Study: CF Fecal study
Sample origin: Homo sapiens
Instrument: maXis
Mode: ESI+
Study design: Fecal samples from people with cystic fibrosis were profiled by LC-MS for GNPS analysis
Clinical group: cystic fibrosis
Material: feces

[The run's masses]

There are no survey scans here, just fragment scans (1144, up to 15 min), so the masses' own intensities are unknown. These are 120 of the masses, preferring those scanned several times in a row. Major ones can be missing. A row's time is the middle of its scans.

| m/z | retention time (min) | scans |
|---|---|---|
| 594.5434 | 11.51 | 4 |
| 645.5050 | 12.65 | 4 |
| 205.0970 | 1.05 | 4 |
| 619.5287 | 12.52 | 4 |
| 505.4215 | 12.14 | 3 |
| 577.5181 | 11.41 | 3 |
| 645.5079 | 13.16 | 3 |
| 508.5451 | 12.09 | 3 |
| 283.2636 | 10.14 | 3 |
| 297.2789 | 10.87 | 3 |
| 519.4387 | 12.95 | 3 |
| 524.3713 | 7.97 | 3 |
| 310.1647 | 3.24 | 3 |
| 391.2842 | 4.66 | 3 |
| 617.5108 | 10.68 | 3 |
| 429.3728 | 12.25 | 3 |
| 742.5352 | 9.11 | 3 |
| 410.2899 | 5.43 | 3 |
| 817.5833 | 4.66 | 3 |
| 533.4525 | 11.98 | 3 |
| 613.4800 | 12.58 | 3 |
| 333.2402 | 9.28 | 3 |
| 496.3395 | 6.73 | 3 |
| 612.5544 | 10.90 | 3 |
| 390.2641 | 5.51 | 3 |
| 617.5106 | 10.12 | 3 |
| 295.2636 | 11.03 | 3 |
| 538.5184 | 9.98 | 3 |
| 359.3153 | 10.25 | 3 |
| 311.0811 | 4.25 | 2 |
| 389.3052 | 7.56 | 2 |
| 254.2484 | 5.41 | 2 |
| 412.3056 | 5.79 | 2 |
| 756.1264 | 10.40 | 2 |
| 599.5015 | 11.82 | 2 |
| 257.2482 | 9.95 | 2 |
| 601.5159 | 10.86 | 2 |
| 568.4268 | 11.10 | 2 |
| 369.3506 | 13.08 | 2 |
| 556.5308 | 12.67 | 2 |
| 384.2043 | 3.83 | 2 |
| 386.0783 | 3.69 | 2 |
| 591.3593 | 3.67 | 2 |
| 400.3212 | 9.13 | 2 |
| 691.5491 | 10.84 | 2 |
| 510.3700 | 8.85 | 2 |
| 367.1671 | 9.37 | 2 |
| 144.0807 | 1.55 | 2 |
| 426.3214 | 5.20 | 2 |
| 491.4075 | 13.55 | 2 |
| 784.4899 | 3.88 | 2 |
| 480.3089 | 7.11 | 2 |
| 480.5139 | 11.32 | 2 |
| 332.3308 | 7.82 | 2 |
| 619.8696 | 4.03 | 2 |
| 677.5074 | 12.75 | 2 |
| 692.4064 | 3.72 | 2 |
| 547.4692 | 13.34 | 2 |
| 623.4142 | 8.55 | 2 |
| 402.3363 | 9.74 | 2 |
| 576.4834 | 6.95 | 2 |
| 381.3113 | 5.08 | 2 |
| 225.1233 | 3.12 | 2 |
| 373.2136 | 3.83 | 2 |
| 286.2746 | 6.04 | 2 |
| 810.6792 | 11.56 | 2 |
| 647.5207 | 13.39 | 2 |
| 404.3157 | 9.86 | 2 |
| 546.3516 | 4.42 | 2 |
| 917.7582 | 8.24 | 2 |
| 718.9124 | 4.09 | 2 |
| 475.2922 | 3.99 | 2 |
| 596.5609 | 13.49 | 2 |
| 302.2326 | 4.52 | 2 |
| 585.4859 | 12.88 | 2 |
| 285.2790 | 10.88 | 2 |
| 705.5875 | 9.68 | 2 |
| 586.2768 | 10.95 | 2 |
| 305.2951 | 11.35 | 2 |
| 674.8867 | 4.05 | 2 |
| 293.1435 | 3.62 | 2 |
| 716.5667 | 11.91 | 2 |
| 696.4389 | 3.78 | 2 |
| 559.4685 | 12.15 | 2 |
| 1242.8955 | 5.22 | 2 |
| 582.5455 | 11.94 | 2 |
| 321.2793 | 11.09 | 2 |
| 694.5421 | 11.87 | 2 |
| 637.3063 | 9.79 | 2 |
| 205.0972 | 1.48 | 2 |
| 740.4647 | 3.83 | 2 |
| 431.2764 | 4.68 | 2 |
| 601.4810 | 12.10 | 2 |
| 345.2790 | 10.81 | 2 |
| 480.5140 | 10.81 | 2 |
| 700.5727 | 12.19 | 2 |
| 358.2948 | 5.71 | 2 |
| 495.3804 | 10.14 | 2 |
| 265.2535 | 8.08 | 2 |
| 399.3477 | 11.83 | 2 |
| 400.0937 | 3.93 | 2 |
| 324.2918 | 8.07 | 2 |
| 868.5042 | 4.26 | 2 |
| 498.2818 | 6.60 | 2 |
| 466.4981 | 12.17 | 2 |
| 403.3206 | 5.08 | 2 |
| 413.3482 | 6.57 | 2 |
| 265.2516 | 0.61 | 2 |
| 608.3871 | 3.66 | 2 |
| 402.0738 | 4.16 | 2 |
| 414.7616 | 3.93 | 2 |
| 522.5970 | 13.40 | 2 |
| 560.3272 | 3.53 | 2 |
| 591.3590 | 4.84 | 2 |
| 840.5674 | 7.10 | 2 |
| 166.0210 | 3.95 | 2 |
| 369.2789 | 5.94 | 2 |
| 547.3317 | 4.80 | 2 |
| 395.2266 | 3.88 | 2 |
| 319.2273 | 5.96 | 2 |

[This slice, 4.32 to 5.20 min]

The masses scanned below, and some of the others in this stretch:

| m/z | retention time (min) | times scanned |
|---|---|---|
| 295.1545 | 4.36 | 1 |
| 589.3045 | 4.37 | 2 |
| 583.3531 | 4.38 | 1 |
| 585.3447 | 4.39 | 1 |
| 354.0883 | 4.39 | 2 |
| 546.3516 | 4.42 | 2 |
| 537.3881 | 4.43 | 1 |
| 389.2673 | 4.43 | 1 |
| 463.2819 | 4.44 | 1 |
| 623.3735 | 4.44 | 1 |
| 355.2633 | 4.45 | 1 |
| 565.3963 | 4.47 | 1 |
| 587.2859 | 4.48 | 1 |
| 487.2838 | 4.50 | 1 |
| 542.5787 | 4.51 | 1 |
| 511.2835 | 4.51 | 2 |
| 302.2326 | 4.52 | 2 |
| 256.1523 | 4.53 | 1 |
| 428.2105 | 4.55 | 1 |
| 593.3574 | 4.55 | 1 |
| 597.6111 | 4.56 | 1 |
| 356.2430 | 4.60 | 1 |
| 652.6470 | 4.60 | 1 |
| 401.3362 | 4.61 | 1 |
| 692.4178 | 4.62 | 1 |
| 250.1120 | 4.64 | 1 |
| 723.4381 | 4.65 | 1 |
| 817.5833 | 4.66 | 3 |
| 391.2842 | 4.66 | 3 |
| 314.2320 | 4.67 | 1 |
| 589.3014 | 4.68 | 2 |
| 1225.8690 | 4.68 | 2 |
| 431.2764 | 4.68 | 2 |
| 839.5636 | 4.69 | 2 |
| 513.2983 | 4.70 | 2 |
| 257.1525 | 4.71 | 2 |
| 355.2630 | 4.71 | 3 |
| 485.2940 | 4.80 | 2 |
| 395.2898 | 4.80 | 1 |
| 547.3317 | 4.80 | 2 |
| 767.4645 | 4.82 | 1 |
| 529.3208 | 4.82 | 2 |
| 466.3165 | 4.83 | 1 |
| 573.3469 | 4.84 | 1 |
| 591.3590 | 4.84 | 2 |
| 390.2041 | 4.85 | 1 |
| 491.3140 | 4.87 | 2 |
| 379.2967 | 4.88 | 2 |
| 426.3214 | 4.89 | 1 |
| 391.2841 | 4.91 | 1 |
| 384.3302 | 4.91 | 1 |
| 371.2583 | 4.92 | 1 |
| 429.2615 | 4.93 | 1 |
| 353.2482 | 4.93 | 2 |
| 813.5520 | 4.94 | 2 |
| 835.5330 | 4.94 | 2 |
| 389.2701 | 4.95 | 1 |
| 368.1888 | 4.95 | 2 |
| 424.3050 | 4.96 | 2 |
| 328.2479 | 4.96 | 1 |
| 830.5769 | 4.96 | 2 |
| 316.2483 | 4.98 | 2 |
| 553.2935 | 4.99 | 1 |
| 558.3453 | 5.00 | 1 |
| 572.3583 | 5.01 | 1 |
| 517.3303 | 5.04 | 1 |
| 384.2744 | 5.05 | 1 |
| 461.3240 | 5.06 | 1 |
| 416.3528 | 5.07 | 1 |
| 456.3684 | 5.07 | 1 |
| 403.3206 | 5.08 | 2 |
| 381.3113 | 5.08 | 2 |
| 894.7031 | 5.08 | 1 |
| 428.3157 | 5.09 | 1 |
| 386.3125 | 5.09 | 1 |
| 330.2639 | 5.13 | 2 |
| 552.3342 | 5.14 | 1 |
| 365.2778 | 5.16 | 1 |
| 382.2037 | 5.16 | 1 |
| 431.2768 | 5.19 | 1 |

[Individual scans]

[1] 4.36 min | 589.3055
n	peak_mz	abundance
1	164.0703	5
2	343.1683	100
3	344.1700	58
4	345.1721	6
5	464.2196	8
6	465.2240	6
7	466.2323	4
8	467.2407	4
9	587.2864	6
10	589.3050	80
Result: [M+H]+ of C33H40N4O6; best candidate, uncertain: C=CC1=C(C)C(CC2=NC(=Cc3[nH]c(CC4NC(=O)C(C)=C4CC)c(C)c3CCC(=O)O)C(CCC(=O)O)=C2C)NC1=O.
Peak formulas, by exact mass:
- 589.3050 = C33H41N4O6+ precursor
- 466.2323 = C26H32N3O5+
- 465.2240 = C28H33O6+
- 344.1700 = C14H24N4O6+•
- 343.1683 = C24H23O2+
- 164.0703 = C9H10NO2+
Chance of each structure for C33H40N4O6 [M+H]+:
- C=CC1=C(C)C(CC2=NC(=Cc3[nH]c(CC4NC(=O)C(C)=C4CC)c(C)c3CCC(=O)O)C(CCC(=O)O)=C2C)NC1=O (0.59)
- none of these (0.41)

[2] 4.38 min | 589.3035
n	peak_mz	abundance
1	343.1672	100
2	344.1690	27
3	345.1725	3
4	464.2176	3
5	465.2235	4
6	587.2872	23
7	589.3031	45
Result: [M+H]+ of C33H40N4O6; best candidate, uncertain: C=CC1=C(C)C(CC2=NC(=Cc3[nH]c(CC4NC(=O)C(C)=C4CC)c(C)c3CCC(=O)O)C(CCC(=O)O)=C2C)NC1=O.
Chance of each structure for C33H40N4O6 [M+H]+:
- C=CC1=C(C)C(CC2=NC(=Cc3[nH]c(CC4NC(=O)C(C)=C4CC)c(C)c3CCC(=O)O)C(CCC(=O)O)=C2C)NC1=O (0.59)
- none of these (0.41)

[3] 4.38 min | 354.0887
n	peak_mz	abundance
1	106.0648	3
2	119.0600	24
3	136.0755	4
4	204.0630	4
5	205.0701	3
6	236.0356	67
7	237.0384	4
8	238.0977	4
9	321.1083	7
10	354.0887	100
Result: [M+H]+ of C16H14F3N3OS, probably Cc1c(OCC(F)(F)F)ccnc1CSc1nc2ccccc2[nH]1.
Peak formulas, by exact mass:
- 354.0887 = C16H15F3N3OS+ precursor
- 238.0977 = C14H12N3O+
- 136.0755 = C8H10NO+
- 119.0600 = C7H7N2+
Chance of each structure for C16H14F3N3OS [M+H]+:
- Cc1c(OCC(F)(F)F)ccnc1CSc1nc2ccccc2[nH]1 (0.81)
- none of these (0.19)

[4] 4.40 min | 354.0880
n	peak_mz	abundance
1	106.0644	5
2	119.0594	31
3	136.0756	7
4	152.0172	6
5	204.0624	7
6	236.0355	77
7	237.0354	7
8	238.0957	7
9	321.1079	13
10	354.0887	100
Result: [M+H]+ of C16H14F3N3OS, probably Cc1c(OCC(F)(F)F)ccnc1CSc1nc2ccccc2[nH]1.
Peak formulas, by exact mass:
- 354.0887 = C16H15F3N3OS+ precursor
- 321.1079 = C16H14F3N3O+•
- 152.0172 = C7H6NOS+
- 136.0756 = C8H10NO+
- 119.0594 = C7H7N2+
- 106.0644 = C7H8N+
Chance of each structure for C16H14F3N3OS [M+H]+:
- Cc1c(OCC(F)(F)F)ccnc1CSc1nc2ccccc2[nH]1 (0.81)
- none of these (0.19)

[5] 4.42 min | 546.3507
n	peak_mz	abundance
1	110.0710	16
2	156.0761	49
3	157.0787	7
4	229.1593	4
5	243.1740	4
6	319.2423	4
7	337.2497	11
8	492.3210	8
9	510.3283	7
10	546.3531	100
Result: Tentative: His-CA (C30H47N3O6, [M+H]+), CC(CCC(=O)NC(Cc1c[nH]cn1)C(=O)O)C1CCC2C3C(O)CC4CC(O)CCC4(C)C3CC(O)C12C, or a close isomer.
Peak formulas, by exact mass:
- 546.3531 = C30H48N3O6+ precursor
- 492.3210 = C30H42N3O3+ (3 H2O lost)
- 337.2497 = C19H33N2O3+
- 319.2423 = C24H31+
- 243.1740 = C17H23O+
- 229.1593 = C16H21O+
- 156.0761 = C6H10N3O2+
- 110.0710 = C5H8N3+

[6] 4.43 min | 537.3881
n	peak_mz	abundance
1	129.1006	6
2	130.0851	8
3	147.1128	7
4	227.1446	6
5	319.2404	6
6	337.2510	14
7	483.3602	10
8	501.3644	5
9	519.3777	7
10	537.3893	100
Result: C30H53N2O6+; most likely C30H52N2O6 as [M+H]+. No structure assigned.
Peak formulas, by exact mass:
- 537.3893 = C30H53N2O6+ precursor
- 519.3777 = C30H51N2O5+ (H2O lost)
- 483.3602 = C30H47N2O3+ (3 H2O lost)
- 337.2510 = C19H33N2O3+
- 227.1446 = C16H19O+
- 147.1128 = C6H15N2O2+
- 130.0851 = C6H12NO2+

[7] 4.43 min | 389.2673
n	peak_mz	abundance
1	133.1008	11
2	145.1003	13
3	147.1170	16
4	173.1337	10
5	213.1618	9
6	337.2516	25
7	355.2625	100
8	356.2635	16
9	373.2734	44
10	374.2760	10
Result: The ion is C24H37O4+.

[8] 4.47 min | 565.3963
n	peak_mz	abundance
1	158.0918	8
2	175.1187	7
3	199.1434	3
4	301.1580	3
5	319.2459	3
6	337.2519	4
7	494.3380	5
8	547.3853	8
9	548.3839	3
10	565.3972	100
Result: Likely Arg-CA, CC(CCC(=O)NC(CCCNC(=N)N)C(=O)O)C1CCC2C3C(O)CC4CC(O)CCC4(C)C3CC(O)C12C or a close isomer (C30H52N4O6, [M+H]+).
Peak formulas, by exact mass:
- 565.3972 = C30H53N4O6+ precursor
- 547.3853 = C30H51N4O5+ (H2O lost)
- 494.3380 = C30H44N3O3+
- 301.1580 = C22H21O+
- 199.1434 = C10H19N2O2+
- 175.1187 = C6H15N4O2+
- 158.0918 = C6H12N3O2+
Chance of each structure for C30H52N4O6 [M+H]+:
- Arg-CA, CC(CCC(=O)NC(CCCNC(=N)N)C(=O)O)C1CCC2C3C(O)CC4CC(O)CCC4(C)C3CC(O)C12C (0.26)
- none of these (0.74)

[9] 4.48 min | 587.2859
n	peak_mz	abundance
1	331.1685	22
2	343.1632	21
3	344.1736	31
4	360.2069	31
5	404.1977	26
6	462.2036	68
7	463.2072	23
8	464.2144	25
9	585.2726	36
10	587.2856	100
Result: C33H39N4O6+; most likely C33H38N4O6 as [M+H]+. No structure assigned. Class: Tetrapyrroles and derivatives.
Peak formulas, by exact mass:
- 587.2856 = C33H39N4O6+ precursor
- 464.2144 = C26H30N3O5+
- 404.1977 = C24H26N3O3+
- 360.2069 = C23H26N3O+
- 331.1685 = C23H23O2+
Chance of each structure for C33H38N4O6 [M+H]+:
- C=CC1=C(C)C(=O)NC1=CC1=NC(=Cc2[nH]c(CC3NC(=O)C(CC)=C3C)c(C)c2CCC(=O)O)C(CCC(=O)O)=C1C (in silico) (0.12)
- none of these (0.88)

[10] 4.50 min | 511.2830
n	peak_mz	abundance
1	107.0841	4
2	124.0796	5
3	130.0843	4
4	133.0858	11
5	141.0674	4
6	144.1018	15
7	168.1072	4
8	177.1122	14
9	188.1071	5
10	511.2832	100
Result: C26H43N2O6S+; most likely C26H42N2O6S as [M+H]+. No structure assigned. This scan alone may not settle the call.
Peak formulas, by exact mass:
- 511.2832 = C26H43N2O6S+ precursor
- 188.1071 = C12H14NO+
- 144.1018 = C7H14NO2+
Chance of each structure for C26H42N2O6S [M+H]+:
- Leukotriene d4 methyl ester, CCCCCC=CCC=CC=CC=CC(SCC(N)C(=O)NCC(=O)O)C(O)CCCC(=O)OC (0.25)
- none of these (0.75)

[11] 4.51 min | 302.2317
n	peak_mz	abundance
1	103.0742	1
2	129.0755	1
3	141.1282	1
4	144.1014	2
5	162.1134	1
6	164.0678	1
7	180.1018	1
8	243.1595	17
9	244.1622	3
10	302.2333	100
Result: Likely the lipid CAR 9:0 (C16H31NO4, [M+H]+).
Peak formulas, by exact mass:
- 302.2333 = C16H32NO4+ precursor
- 243.1595 = C13H23O4+ (C3H9N lost)
- 144.1014 = C7H14NO2+
- 141.1282 = C9H17O+

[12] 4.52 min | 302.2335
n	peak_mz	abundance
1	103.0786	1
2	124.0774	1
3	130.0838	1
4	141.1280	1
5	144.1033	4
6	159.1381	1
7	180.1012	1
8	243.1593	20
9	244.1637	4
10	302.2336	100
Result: Ion formula probably C16H32NO4+. This scan alone may not settle the call.
Peak formulas, by exact mass:
- 302.2336 = C16H32NO4+ precursor
- 243.1593 = C13H23O4+ (C3H9N lost)
- 141.1280 = C9H17O+

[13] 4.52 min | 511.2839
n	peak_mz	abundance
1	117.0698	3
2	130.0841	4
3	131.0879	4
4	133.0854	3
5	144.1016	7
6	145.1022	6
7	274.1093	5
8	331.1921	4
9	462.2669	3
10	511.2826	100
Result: Low-mass fragments fit 145.1022 C11H13+, 117.0698 C9H9+. No confident formula. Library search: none.

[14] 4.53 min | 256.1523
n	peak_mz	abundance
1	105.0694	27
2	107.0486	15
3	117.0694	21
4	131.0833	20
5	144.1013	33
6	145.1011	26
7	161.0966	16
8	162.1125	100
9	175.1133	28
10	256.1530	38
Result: Ion formula probably C13H22NO4+.
Peak formulas, by exact mass:
- 256.1530 = C13H22NO4+ precursor
- 162.1125 = C7H16NO3+ (C6H6O lost)
- 161.0966 = C11H13O+
- 145.1011 = C11H13+
- 144.1013 = C7H14NO2+
- 117.0694 = C9H9+
- 107.0486 = C7H7O+
- 105.0694 = C8H9+

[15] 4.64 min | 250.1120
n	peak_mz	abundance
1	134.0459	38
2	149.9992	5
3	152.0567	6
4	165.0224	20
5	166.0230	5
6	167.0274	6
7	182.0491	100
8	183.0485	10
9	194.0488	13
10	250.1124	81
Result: C11H16N5S+; most likely C11H15N5S as [M+H]+. No structure assigned. Class: Imidazopyrimidines.
Peak formulas, by exact mass:
- 250.1124 = C11H16N5S+ precursor
- 194.0488 = C7H8N5S+ (C4H8 lost)
- 182.0491 = C6H8N5S+ (C5H8 lost)
- 165.0224 = C6H5N4S+ (C5H11N lost)
- 134.0459 = C5H4N5+
Chance of each structure for C11H15N5S [M+H]+:
- N-(3-methylbut-2-enyl)-2-methylsulfanyl-7H-purin-6-amine, CSc1nc(NCC=C(C)C)c2[nH]cnc2n1 (0.34)
- none of these (0.66)

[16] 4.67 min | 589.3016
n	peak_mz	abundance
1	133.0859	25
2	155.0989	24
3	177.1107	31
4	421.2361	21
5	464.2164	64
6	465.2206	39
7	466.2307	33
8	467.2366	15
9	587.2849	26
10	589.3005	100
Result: Ion formula probably C33H41N4O6+. Class: Tetrapyrroles and derivatives.
Peak formulas, by exact mass:
- 589.3005 = C33H41N4O6+ precursor
- 466.2307 = C26H32N3O5+
- 465.2206 = C30H29N2O3+
- 464.2164 = C26H30N3O5+
Chance of each structure for C33H40N4O6 [M+H]+:
- C=CC1=C(C)C(CC2=NC(=Cc3[nH]c(CC4NC(=O)C(C)=C4CC)c(C)c3CCC(=O)O)C(CCC(=O)O)=C2C)NC1=O (0.40)
- none of these (0.60)

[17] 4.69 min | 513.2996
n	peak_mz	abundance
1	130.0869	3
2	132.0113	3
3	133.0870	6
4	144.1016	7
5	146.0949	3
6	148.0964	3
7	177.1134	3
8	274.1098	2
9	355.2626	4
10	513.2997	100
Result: Low-mass fragments fit 148.0964 C6H14NO3+, 130.0869 C6H12NO2+. No confident formula. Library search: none.

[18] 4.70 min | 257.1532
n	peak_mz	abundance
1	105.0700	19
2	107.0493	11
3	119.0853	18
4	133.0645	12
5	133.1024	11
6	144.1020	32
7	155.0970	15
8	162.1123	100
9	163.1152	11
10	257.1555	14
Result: Low-mass fragments fit 119.0853 C9H11+, 105.0700 C8H9+. No confident formula. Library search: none.

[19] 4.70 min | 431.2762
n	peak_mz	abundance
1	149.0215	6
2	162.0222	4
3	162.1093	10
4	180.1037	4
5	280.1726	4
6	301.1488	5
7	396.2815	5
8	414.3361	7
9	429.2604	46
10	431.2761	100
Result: Ion formula probably C24H40NaO5+. This scan alone may not settle the call.

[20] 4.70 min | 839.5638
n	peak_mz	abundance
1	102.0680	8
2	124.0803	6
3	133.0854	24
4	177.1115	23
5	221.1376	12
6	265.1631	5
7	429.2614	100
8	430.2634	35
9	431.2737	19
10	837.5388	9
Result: Ion formula probably C48H80NaO10+. This scan alone may not settle the call.
Peak formulas, by exact mass:
- 265.1631 = C12H25O6+

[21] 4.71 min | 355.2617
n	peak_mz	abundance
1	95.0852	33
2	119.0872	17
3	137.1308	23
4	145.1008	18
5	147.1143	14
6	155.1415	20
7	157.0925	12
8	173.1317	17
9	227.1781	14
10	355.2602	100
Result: Ion formula probably C24H35O2+.

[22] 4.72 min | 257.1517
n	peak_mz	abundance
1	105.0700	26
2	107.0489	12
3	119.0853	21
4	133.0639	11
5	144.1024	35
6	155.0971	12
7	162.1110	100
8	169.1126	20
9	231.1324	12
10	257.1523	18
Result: Low-mass fragments fit 144.1024 C7H14NO2+, 119.0853 C9H11+, 105.0700 C8H9+. No confident formula. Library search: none.

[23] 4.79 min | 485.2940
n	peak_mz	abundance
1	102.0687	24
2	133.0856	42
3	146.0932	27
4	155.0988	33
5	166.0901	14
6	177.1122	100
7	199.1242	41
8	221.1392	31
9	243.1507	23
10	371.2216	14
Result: Ion formula probably C22H45O11+. This ion alone may not settle the call.
Peak formulas, by exact mass:
- 221.1392 = C10H21O5+
- 177.1122 = C8H17O4+
- 133.0856 = C6H13O3+

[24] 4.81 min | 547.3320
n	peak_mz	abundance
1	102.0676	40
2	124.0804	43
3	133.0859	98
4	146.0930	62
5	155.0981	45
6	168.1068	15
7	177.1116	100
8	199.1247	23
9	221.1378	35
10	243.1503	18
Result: [M+H]+ of C24H50O13, probably dodecaethylene glycol, OCCOCCOCCOCCOCCOCCOCCOCCOCCOCCOCCOCCO.
Peak formulas, by exact mass:
- 221.1378 = C10H21O5+
- 177.1116 = C8H17O4+
- 133.0859 = C6H13O3+
Chance of each structure for C24H50O13 [M+H]+:
- dodecaethylene glycol, OCCOCCOCCOCCOCCOCCOCCOCCOCCOCCOCCOCCO (0.81)
- OCCOCCOCCOCCOCCOCCCCOCCOCCOCCOCCOCCOO (0.08)
- none of these (0.11)

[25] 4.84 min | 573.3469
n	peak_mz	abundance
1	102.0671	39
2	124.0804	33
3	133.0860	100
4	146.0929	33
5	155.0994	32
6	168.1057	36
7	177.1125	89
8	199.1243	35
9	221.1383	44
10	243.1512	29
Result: The ion is C26H53O13+. This ion alone may not settle the call.
Peak formulas, by exact mass:
- 221.1383 = C10H21O5+
- 177.1125 = C8H17O4+
- 133.0860 = C6H13O3+

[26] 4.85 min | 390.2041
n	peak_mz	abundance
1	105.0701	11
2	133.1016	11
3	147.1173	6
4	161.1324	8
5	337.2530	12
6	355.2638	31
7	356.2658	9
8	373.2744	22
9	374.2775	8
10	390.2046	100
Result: Low-mass fragments fit 161.1324 C12H17+, 147.1173 C11H15+, 133.1016 C10H13+, 105.0701 C8H9+. No confident formula. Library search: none.

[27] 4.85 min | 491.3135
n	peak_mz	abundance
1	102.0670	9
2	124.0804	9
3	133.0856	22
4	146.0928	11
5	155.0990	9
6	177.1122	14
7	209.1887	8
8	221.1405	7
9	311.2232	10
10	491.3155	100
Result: The ion is C30H44NaO4+. This ion alone may not settle the call.

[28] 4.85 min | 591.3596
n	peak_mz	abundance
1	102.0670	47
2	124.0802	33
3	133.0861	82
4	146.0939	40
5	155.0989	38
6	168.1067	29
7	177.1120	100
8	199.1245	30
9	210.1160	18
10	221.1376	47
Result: [M+H]+ of C26H54O14; best candidate, uncertain: HO-PEG13-OH, OCCOCCOCCOCCOCCOCCOCCOCCOCCOCCOCCOCCOCCO.
Peak formulas, by exact mass:
- 221.1376 = C10H21O5+
- 177.1120 = C8H17O4+
- 133.0861 = C6H13O3+
Chance of each structure for C26H54O14 [M+H]+:
- HO-PEG13-OH, OCCOCCOCCOCCOCCOCCOCCOCCOCCOCCOCCOCCOCCO (0.58)
- none of these (0.42)

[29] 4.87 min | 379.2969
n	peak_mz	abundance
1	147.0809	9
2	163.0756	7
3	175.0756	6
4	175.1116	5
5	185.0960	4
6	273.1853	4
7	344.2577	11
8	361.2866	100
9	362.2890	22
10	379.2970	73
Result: C22H39N2O3+; most likely C22H38N2O3 as [M+H]+. No structure assigned.
Peak formulas, by exact mass:
- 379.2970 = C22H39N2O3+ precursor
- 361.2866 = C22H37N2O2+ (H2O lost)
- 344.2577 = C22H34NO2+ (H2O + NH3 lost)
- 175.1116 = C12H15O+
- 175.0756 = C11H11O2+
- 163.0756 = C10H11O2+
- 147.0809 = C10H11O+

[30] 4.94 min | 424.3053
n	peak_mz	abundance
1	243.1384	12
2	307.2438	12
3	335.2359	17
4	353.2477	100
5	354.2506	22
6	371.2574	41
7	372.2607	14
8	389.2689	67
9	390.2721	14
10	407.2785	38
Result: [M+NH4]+ of C24H38O5, probably 3-alpha-7-beta-12-keto, CC(CCC(=O)O)C1CCC2C3C(O)CC4CC(O)CCC4(C)C3CC(=O)C12C.
Peak formulas, by exact mass:
- 407.2785 = C24H39O5+ (NH3 lost)
- 389.2689 = C24H37O4+ (H2O + NH3 lost)
- 371.2574 = C24H35O3+ (2 H2O + NH3 lost)
- 353.2477 = C24H33O2+
- 335.2359 = C24H31O+
- 307.2438 = C23H31+
Chance of each structure for C24H38O5 [M+NH4]+:
- 3-alpha-7-beta-12-keto, CC(CCC(=O)O)C1CCC2C3C(O)CC4CC(O)CCC4(C)C3CC(=O)C12C (0.79)
- none of these (0.21)

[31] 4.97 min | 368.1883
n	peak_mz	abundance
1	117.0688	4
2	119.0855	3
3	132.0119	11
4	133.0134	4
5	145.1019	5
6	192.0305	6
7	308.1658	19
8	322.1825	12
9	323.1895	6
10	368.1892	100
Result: C19H30NO4S+; most likely C19H29NO4S as [M+H]+. No structure assigned.
Peak formulas, by exact mass:
- 368.1892 = C19H30NO4S+ precursor
- 323.1895 = C18H29NO2S+•
- 322.1825 = C18H28NO2S+ (CH2O2 lost)
- 308.1658 = C17H26NO2S+ (C2H4O2 lost)
- 192.0305 = C9H6NO4+
- 145.1019 = C11H13+
- 132.0119 = C4H6NO2S+
- 119.0855 = C9H11+
- 117.0688 = C9H9+

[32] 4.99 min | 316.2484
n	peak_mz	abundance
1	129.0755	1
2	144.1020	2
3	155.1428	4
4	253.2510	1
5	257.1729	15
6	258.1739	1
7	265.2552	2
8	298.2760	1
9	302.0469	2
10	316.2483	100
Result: The ion is C17H34NO4+.
Peak formulas, by exact mass:
- 316.2483 = C17H34NO4+ precursor
- 257.1729 = C14H25O4+ (C3H9N lost)
- 155.1428 = C10H19O+
- 144.1020 = C7H14NO2+

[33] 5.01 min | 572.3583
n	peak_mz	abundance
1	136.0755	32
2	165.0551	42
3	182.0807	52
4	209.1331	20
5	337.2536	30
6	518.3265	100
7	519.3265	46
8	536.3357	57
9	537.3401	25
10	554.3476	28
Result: Level 3: C33H49NO7 | [M+H]+ | Tyr-CA or isomer | CC(CCC(=O)NC(Cc1ccc(O)cc1)C(=O)O)C1CCC2C3C(O)CC4CC(O)CCC4(C)C3CC(O)C12C.
Peak formulas, by exact mass:
- 536.3357 = C33H46NO5+ (2 H2O lost)
- 518.3265 = C33H44NO4+ (3 H2O lost)
- 337.2536 = C24H33O+
- 209.1331 = C16H17+
- 182.0807 = C9H12NO3+
- 165.0551 = C9H9O3+
- 136.0755 = C8H10NO+

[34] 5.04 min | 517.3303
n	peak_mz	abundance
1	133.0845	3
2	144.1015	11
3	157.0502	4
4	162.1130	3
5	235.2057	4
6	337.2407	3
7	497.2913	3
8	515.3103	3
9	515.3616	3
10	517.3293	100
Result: Low-mass fragments fit 162.1130 C7H16NO3+. No confident formula. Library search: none.

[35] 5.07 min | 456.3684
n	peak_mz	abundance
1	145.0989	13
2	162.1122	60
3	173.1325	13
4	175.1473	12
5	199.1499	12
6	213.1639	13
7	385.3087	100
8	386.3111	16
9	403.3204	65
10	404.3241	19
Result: The ion is C26H50NO5+.
Peak formulas, by exact mass:
- 403.3204 = C26H43O3+ (2 H2O + NH3 lost)
- 385.3087 = C26H41O2+
- 213.1639 = C16H21+
- 175.1473 = C13H19+
- 173.1325 = C13H17+
- 162.1122 = C7H16NO3+

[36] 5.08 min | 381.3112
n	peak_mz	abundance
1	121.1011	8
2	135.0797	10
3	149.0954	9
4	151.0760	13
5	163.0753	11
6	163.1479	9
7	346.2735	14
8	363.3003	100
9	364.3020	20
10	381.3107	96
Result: Ion formula probably C22H41N2O3+.
Peak formulas, by exact mass:
- 381.3107 = C22H41N2O3+ precursor
- 363.3003 = C22H39N2O2+ (H2O lost)
- 346.2735 = C22H36NO2+ (H2O + NH3 lost)
- 163.1479 = C12H19+
- 163.0753 = C10H11O2+
- 151.0760 = C9H11O2+
- 149.0954 = C10H13O+
- 135.0797 = C9H11O+
- 121.1011 = C9H13+

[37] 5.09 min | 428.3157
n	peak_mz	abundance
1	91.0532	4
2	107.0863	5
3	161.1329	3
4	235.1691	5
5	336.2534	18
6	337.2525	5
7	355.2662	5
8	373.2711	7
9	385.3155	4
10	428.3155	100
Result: Ion formula probably C27H42NO3+.
Peak formulas, by exact mass:
- 428.3155 = C27H42NO3+ precursor
- 373.2711 = C24H37O3+ (C3H5N lost)
- 337.2525 = C24H33O+ (C3H9NO2 lost)
- 336.2534 = C20H34NO3+ (C7H8 lost)
- 235.1691 = C15H23O2+
- 161.1329 = C12H17+
- 107.0863 = C8H11+
- 91.0532 = C7H7+
Chance of each structure for C27H41NO3 [M+H]+:
- CCC1=CC2CCC34CC35CCC(NC)C(C)(C)C5CC(OC(C)=O)C4C2(C)CC1=O (0.05)
- CNC1CCC23CC24CCC2(C)C(C(=O)COC(C)=O)=CCC2(C)C4CCC3C1(C)C (0.05)
- none of these (0.90)

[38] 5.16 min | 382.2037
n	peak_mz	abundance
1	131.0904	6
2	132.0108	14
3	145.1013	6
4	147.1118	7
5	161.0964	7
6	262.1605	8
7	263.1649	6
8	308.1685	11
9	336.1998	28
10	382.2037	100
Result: Ion formula probably C20H32NO4S+.
Peak formulas, by exact mass:
- 382.2037 = C20H32NO4S+ precursor
- 336.1998 = C19H30NO2S+ (CH2O2 lost)
- 308.1685 = C17H26NO2S+ (C3H6O2 lost)
- 263.1649 = C16H23O3+
- 161.0964 = C11H13O+
- 145.1013 = C11H13+
- 132.0108 = C4H6NO2S+
Chance of each structure for C20H31NO4S [M+H]+:
- C=C1CCCC2(C)CC3OC(=O)C(CNC4(C)CCS(=O)(=O)C4)C3CC12 (0.35)
- CC12CCC(OS(N)(=O)=O)CC1=CCC1C2CCC2(C)C(C=O)CCC12 (0.04)
- none of these (0.61)

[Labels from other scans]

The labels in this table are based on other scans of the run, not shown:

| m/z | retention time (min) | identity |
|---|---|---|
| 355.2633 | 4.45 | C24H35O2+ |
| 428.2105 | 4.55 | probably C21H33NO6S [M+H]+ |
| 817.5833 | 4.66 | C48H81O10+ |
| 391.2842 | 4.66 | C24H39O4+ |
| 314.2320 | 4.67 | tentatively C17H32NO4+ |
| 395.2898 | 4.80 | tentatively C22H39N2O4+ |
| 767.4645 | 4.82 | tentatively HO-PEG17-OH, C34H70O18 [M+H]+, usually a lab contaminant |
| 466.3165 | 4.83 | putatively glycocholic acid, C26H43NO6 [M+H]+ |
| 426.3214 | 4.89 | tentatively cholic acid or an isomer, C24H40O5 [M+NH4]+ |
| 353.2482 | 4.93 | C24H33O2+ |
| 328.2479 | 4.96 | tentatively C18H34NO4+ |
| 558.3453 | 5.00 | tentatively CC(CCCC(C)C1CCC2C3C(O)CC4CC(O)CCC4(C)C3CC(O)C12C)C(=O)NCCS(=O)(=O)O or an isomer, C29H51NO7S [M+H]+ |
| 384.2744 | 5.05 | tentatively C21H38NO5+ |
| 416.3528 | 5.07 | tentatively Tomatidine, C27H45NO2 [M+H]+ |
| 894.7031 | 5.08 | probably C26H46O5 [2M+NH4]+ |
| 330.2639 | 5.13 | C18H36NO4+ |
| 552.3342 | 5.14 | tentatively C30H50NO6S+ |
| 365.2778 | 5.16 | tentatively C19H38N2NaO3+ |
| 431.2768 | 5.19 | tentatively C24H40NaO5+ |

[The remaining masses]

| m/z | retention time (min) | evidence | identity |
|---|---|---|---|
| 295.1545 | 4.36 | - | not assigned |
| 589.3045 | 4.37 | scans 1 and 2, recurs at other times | tentatively C=CC1=C(C)C(CC2=NC(=Cc3[nH]c(CC4NC(=O)C(C)=C4CC)c(C)c3CCC(=O)O)C(CCC(=O)O)=C2C)NC1=O, C33H40N4O6 [M+H]+ (perhaps background, or a peak's tail) |
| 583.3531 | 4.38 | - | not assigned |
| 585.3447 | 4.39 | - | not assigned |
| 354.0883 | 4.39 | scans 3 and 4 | likely Cc1c(OCC(F)(F)F)ccnc1CSc1nc2ccccc2[nH]1, C16H14F3N3OS [M+H]+ |
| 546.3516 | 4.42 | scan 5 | tentatively His-CA or an isomer, C30H47N3O6 [M+H]+ |
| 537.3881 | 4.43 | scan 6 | probably C30H52N2O6 [M+H]+ |
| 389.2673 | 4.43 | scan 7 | probably C24H37O4+ |
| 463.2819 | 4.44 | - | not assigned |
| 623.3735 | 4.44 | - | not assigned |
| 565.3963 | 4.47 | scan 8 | likely Arg-CA or an isomer, C30H52N4O6 [M+H]+ |
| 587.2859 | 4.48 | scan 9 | probably C33H38N4O6 [M+H]+ |
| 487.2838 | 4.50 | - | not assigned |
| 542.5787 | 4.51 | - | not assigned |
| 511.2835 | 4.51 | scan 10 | probably C26H42N2O6S [M+H]+ |
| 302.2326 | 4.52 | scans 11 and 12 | likely CAR 9:0, C16H31NO4 [M+H]+ |
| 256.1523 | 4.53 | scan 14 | tentatively C13H22NO4+ |
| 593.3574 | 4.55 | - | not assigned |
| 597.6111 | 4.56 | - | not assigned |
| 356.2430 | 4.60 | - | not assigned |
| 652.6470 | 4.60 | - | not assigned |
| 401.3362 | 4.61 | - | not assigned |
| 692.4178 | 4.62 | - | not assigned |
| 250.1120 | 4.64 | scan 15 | probably C11H15N5S [M+H]+ |
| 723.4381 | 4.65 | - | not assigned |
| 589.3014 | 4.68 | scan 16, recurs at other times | tentatively C33H41N4O6+ (perhaps background, or a peak's tail) |
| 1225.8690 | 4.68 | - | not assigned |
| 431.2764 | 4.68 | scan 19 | tentatively C24H40NaO5+ |
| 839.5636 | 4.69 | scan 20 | tentatively C48H80NaO10+ |
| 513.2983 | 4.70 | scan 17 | not assigned |
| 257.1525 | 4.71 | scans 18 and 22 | not assigned |
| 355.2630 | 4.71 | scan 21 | tentatively C24H35O2+ |
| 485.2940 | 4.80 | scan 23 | tentatively C22H45O11+ |
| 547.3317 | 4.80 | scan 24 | likely dodecaethylene glycol, C24H50O13 [M+H]+, usually a lab contaminant |
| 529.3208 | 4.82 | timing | probably [M+H-H2O]+ of the molecule that gives 547.3317 (likely dodecaethylene glycol), usually a lab contaminant |
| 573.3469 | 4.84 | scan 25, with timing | probably [M+H-H2O]+ of the molecule that gives 591.3590 (tentatively HO-PEG13-OH), usually a lab contaminant |
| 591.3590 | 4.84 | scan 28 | tentatively HO-PEG13-OH, C26H54O14 [M+H]+, usually a lab contaminant |
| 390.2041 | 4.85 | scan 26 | not assigned |
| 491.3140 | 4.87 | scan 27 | probably C30H44NaO4+ |
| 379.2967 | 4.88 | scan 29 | probably C22H38N2O3 [M+H]+ |
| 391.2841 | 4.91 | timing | probably [M+H-H2O]+ of the molecule that gives 426.3214 (tentatively cholic acid or an isomer) |
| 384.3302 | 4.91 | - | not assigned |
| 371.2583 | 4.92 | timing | probably [M+H-2H2O]+ of the molecule that gives 424.3050 (likely 3-alpha-7-beta-12-keto) |
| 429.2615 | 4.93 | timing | probably [M+Na]+ of the molecule that gives 424.3050 (likely 3-alpha-7-beta-12-keto) |
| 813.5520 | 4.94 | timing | probably [2M+H]+ of the molecule that gives 424.3050 (likely 3-alpha-7-beta-12-keto) |
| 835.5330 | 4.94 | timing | probably [2M+Na]+ of the molecule that gives 424.3050 (likely 3-alpha-7-beta-12-keto) |
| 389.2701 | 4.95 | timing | probably [M+H-H2O]+ of the molecule that gives 424.3050 (likely 3-alpha-7-beta-12-keto) |
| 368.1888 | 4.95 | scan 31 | probably C19H29NO4S [M+H]+ |
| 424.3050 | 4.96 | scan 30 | likely 3-alpha-7-beta-12-keto, C24H38O5 [M+NH4]+ |
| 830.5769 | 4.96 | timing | probably [2M+NH4]+ of the molecule that gives 424.3050 (likely 3-alpha-7-beta-12-keto) |
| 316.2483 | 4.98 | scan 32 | C17H34NO4+ |
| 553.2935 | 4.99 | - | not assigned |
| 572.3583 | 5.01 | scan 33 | tentatively Tyr-CA or an isomer, C33H49NO7 [M+H]+ |
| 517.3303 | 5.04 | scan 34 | not assigned |
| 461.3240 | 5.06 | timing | probably [M+Na]+ of the molecule that gives 894.7031 (C26H46O5) |
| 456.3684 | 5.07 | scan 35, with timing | probably [M+NH4]+ of the molecule that gives 894.7031 (C26H46O5) |
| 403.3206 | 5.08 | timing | probably [M+H-2H2O]+ of the molecule that gives 894.7031 (C26H46O5) |
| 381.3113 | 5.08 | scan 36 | tentatively C22H41N2O3+ |
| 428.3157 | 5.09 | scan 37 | tentatively C27H42NO3+ |
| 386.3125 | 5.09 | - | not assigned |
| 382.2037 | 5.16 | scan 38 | tentatively C20H32NO4S+ |

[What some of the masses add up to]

- At 4.80 min, 2 masses probably come from one molecule, likely dodecaethylene glycol (C24H50O13), usually a lab contaminant: 547.3317 [M+H]+ and 529.3208 [M+H-H2O]+.
- At 4.84 min, 2 masses probably come from one molecule, tentatively HO-PEG13-OH (C26H54O14), usually a lab contaminant: 591.3590 [M+H]+ and 573.3469 [M+H-H2O]+.
- At 4.89 min, 2 masses probably come from one molecule, tentatively cholic acid or an isomer (C24H40O5): 426.3214 [M+NH4]+ and 391.2841 [M+H-H2O]+.
- At 4.96 min, 7 masses probably come from one molecule, likely 3-alpha-7-beta-12-keto (C24H38O5): 424.3050 [M+NH4]+, 429.2615 [M+Na]+, 389.2701 [M+H-H2O]+, 371.2583 [M+H-2H2O]+, 813.5520 [2M+H]+, 835.5330 [2M+Na]+ and 830.5769 [2M+NH4]+.
- At 5.08 min, 4 masses probably come from one molecule, C26H46O5: 894.7031 [2M+NH4]+, 461.3240 [M+Na]+, 456.3684 [M+NH4]+ and 403.3206 [M+H-2H2O]+.